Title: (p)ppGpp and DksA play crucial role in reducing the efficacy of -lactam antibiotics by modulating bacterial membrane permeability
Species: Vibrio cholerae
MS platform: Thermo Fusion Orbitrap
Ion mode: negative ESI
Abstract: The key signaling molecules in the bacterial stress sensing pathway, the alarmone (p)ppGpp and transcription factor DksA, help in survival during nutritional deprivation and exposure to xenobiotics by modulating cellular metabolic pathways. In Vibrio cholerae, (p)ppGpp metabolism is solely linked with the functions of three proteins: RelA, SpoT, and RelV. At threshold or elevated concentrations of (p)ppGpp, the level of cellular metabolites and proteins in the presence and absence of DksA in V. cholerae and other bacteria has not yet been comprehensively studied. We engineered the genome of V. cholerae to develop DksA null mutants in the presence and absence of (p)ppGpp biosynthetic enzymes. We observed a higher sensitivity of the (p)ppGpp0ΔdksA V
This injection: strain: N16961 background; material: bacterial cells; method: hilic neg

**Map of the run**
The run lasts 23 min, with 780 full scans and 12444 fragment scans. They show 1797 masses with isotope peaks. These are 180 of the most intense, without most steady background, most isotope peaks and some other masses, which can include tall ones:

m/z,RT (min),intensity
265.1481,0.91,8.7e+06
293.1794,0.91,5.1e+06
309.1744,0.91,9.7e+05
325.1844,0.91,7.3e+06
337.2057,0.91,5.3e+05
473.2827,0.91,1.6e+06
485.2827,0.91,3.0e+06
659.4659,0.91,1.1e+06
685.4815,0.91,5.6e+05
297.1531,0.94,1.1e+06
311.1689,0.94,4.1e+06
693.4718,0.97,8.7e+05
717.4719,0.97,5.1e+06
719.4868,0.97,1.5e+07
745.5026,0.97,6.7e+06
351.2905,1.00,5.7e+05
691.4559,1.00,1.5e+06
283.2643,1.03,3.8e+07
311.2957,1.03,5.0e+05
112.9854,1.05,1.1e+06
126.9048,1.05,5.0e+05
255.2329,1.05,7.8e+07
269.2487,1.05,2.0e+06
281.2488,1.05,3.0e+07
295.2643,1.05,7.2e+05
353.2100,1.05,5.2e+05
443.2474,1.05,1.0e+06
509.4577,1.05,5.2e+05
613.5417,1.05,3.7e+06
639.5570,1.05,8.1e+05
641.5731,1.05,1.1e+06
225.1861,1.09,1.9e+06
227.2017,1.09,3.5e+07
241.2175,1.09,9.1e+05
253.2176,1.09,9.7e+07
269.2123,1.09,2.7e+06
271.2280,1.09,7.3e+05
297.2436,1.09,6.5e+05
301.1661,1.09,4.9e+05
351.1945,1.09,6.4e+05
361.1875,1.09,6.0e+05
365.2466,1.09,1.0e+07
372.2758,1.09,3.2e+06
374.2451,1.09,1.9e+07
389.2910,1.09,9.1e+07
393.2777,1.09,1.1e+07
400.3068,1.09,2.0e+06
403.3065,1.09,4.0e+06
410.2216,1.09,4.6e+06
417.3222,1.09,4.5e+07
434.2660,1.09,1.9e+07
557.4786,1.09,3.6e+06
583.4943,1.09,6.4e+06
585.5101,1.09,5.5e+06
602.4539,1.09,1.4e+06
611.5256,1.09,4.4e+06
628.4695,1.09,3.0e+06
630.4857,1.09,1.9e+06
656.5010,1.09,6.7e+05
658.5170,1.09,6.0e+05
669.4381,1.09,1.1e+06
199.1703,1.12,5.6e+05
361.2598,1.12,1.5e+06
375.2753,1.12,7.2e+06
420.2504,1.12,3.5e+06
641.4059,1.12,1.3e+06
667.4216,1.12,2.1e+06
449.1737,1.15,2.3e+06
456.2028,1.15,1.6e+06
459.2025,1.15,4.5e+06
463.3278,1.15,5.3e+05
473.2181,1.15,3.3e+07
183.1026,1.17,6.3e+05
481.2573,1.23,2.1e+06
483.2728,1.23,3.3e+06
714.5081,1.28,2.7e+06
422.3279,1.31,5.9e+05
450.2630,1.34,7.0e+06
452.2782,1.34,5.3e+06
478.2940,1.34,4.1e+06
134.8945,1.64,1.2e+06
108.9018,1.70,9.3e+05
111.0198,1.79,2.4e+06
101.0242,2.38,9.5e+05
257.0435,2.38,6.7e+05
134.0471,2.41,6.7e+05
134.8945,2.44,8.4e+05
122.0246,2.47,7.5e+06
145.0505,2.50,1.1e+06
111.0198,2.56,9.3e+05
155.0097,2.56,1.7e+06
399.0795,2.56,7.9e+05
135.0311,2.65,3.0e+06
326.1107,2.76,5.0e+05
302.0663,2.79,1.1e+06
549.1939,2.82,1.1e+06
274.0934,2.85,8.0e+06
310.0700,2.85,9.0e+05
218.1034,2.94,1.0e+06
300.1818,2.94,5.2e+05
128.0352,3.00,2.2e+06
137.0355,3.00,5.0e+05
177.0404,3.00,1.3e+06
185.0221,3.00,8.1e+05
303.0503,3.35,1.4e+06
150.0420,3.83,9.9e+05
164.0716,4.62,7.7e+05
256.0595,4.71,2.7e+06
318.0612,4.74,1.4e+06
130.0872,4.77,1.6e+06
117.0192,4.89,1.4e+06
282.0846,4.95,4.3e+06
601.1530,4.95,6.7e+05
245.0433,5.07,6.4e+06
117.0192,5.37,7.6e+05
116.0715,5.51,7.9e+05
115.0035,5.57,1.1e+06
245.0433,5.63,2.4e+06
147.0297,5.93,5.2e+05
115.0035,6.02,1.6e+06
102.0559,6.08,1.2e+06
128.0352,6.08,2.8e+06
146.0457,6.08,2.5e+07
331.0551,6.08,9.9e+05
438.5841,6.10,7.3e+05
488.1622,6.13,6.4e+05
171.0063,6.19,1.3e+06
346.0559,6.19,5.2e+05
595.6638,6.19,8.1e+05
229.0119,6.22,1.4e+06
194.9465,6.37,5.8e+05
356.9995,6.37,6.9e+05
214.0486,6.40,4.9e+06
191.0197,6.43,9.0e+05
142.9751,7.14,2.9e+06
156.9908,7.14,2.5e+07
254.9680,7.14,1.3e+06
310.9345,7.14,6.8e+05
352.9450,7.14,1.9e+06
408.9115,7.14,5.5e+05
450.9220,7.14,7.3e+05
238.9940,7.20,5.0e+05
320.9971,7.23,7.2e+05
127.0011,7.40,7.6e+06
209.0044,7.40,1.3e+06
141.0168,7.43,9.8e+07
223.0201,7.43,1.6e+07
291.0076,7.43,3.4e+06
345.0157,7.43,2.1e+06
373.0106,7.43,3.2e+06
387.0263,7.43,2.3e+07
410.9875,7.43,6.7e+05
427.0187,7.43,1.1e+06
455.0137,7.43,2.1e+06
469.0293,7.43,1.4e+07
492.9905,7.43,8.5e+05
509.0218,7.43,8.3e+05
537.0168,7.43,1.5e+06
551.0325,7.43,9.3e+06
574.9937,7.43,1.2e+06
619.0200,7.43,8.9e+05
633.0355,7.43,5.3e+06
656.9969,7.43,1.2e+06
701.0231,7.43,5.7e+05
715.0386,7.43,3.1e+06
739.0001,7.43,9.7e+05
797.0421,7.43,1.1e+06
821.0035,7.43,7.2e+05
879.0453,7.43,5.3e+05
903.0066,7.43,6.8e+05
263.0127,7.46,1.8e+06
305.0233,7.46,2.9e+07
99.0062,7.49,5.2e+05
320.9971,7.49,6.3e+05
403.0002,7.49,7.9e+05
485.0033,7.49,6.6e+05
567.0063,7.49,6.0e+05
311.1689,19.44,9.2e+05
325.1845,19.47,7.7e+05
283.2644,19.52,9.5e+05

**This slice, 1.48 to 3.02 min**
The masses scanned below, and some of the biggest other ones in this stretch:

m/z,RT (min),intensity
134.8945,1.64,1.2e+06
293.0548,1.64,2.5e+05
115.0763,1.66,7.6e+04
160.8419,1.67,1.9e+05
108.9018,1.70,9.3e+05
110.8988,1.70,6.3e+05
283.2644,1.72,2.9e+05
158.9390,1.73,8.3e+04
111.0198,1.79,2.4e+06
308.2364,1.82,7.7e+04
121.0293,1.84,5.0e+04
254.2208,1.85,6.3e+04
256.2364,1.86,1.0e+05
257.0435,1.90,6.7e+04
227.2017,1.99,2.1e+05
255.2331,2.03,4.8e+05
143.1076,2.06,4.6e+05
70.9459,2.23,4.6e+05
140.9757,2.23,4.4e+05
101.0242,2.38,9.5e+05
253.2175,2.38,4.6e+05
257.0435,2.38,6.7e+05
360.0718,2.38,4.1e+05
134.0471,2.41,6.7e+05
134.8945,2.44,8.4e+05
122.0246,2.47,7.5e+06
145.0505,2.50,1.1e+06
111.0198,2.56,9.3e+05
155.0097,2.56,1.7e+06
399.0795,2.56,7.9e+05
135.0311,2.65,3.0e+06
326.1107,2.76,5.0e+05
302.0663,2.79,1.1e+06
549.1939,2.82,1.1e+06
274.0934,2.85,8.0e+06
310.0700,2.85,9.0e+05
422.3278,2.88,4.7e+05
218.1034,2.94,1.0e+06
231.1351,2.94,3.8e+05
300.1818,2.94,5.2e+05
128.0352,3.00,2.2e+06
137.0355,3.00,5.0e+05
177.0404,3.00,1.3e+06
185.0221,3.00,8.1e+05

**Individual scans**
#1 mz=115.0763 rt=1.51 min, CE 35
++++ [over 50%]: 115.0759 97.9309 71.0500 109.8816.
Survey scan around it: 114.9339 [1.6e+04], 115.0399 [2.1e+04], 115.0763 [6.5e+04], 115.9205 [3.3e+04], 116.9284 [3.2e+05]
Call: Ion formula probably C6H11O2-. A better scan would help confirm this.

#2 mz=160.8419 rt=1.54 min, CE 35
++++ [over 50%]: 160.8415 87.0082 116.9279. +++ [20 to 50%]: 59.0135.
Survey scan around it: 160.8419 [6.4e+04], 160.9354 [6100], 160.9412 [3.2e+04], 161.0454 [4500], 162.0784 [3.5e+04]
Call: Reads as inorganic or metal-containing ion. A better scan would help confirm this. Estimated probability 0.78.

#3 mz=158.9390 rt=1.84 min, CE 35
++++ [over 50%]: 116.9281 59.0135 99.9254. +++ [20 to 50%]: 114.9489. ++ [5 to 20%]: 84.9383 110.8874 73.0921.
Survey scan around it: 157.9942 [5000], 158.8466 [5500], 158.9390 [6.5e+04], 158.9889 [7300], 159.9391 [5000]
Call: Reads as inorganic or metal-containing ion. Estimated probability 0.80.

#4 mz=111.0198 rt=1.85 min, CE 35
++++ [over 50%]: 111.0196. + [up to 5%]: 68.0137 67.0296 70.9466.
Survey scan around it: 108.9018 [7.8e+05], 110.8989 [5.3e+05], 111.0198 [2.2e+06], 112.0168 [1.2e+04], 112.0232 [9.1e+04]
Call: C4H3N2O2-; most likely C4H4N2O2 as [M-H]-. No structure assigned. Estimated probability 0.73.
Chance of each structure for C4H4N2O2 [M-H]-: Uracil, O=c1cc[nH]c(=O)[nH]1 0.26; other 0.74
Assigned peaks: 67.0296 C3H3N2- loss of CO2; 68.0137 C3H2NO- loss of HNCO; 111.0196 C4H3N2O2- (precursor)

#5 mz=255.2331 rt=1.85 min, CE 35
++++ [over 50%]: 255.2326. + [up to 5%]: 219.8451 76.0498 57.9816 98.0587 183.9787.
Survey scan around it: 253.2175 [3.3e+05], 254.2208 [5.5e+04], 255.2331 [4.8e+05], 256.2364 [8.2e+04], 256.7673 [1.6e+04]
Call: Ion formula probably C16H31O2-.

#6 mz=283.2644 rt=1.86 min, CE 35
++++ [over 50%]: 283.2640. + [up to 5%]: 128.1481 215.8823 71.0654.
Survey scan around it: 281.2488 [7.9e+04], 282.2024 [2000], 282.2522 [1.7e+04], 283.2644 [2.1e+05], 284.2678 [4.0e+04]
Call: Ion formula probably C18H35O2-.

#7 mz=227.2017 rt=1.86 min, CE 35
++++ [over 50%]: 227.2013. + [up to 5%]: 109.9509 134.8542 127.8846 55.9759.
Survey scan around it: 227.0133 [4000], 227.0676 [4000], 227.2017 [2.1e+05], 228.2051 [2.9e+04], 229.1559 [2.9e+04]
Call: Ion formula probably C14H27O2-.

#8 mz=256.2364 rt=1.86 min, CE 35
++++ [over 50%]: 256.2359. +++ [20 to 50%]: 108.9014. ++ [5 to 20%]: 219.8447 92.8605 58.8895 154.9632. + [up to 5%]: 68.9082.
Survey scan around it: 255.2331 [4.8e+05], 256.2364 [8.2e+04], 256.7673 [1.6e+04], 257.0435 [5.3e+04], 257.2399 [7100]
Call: Ion formula probably C16H31O2-. What was isolated is the M+1 isotope of that ion.

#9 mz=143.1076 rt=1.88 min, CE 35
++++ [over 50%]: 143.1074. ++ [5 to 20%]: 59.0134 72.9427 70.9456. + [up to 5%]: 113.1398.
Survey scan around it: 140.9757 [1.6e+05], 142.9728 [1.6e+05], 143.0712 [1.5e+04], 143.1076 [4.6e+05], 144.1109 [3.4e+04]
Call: Ion formula probably C8H15O2-.

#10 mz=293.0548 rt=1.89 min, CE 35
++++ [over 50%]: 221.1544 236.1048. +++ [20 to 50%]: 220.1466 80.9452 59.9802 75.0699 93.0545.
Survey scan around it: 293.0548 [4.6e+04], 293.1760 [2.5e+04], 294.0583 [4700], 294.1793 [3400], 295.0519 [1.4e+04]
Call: Composition C10H14ClN2O6-; not identified further. A better scan would help confirm this. Some main peaks are unassigned, so the spectrum may be mixed.

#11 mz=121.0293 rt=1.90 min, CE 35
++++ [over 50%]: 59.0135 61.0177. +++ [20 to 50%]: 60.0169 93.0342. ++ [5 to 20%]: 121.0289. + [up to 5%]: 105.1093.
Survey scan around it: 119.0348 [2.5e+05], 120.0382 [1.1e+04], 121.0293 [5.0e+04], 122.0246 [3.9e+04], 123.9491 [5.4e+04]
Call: C7H5O2-; most likely C7H6O2 as [M-H]-. No structure assigned.

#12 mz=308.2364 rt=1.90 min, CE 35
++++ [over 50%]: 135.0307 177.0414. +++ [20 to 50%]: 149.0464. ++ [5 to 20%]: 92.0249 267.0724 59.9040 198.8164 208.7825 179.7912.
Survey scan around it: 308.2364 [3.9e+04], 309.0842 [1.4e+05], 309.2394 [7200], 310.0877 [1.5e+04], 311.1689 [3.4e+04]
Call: Unassigned.

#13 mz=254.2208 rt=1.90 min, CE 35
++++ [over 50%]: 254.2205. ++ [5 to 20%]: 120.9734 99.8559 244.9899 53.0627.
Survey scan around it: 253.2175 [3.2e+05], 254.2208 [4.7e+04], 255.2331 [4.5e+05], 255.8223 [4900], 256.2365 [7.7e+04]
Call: Ion formula probably C16H29O2-. What was isolated is the M+1 isotope of that ion.

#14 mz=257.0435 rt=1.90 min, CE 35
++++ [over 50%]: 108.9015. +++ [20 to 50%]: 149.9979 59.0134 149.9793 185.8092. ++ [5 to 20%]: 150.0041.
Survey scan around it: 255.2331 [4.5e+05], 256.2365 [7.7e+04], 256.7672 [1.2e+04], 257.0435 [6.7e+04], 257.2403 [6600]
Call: Reads as inorganic or metal-containing ion. A better scan would help confirm this. Estimated probability 0.78.

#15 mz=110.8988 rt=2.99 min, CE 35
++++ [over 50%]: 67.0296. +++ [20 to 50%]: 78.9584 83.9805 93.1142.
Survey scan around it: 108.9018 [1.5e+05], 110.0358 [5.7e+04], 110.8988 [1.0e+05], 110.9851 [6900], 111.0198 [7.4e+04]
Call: Reads as inorganic or metal-containing ion. A better scan would help confirm this. Estimated probability 0.78. The spectrum may be mixed.

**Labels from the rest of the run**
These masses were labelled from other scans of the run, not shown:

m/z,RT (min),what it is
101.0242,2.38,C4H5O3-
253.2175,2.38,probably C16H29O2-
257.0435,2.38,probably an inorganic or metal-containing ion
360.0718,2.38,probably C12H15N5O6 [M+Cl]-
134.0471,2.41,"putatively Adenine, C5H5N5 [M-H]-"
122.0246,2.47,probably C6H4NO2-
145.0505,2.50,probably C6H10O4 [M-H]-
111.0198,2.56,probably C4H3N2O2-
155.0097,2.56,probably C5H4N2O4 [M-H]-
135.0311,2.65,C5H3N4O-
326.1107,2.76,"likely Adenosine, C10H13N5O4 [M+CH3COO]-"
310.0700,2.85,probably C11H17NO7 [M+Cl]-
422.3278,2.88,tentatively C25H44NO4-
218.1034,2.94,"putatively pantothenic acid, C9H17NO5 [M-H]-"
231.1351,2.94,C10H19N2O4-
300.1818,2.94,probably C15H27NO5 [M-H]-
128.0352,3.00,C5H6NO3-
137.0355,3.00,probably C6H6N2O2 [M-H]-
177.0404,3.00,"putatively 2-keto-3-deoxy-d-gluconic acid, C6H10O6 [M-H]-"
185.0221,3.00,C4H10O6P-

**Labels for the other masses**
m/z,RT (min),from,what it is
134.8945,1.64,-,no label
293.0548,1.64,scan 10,probably C10H14ClN2O6- (the spectrum may be mixed)
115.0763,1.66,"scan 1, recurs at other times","tentatively C6H11O2- (perhaps background, or a peak's tail)"
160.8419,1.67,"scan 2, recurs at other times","probably an inorganic or metal-containing ion (perhaps background, or a peak's tail)"
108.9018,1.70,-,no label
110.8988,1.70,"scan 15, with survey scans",probably an isotope peak of 108.9018
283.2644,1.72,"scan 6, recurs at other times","tentatively C18H35O2- (perhaps background, or a peak's tail)"
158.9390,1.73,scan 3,probably an inorganic or metal-containing ion
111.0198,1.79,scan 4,probably C4H4N2O2 [M-H]-
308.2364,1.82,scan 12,no label
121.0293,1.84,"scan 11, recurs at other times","probably C7H6O2 [M-H]- (perhaps background, or a peak's tail)"
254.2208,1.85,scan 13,perhaps an isotope peak of C16H29O2-
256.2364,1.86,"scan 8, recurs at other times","perhaps an isotope peak of C16H31O2- (perhaps background, or a peak's tail)"
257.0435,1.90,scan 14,probably an inorganic or metal-containing ion
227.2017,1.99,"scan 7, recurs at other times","tentatively C14H27O2- (perhaps background, or a peak's tail)"
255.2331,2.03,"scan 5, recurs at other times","tentatively C16H31O2- (perhaps background, or a peak's tail)"
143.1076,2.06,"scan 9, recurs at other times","tentatively C8H15O2- (perhaps background, or a peak's tail)"
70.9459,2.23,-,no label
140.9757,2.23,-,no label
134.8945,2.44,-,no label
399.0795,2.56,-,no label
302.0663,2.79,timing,probably [M+Cl]- of the molecule that gives 326.1107 (likely Adenosine)
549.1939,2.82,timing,probably [2M-H]- of the molecule that gives 310.0700 (C11H17NO7)
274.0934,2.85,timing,probably [M-H]- of the molecule that gives 310.0700 (C11H17NO7)

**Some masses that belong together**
- At 2.76 min, 2 masses probably come from one molecule, likely Adenosine (C10H13N5O4): 326.1107 [M+CH3COO]- and 302.0663 [M+Cl]-.
- At 2.85 min, 3 masses probably come from one molecule, C11H17NO7: 310.0700 [M+Cl]-, 274.0934 [M-H]- and 549.1939 [2M-H]-.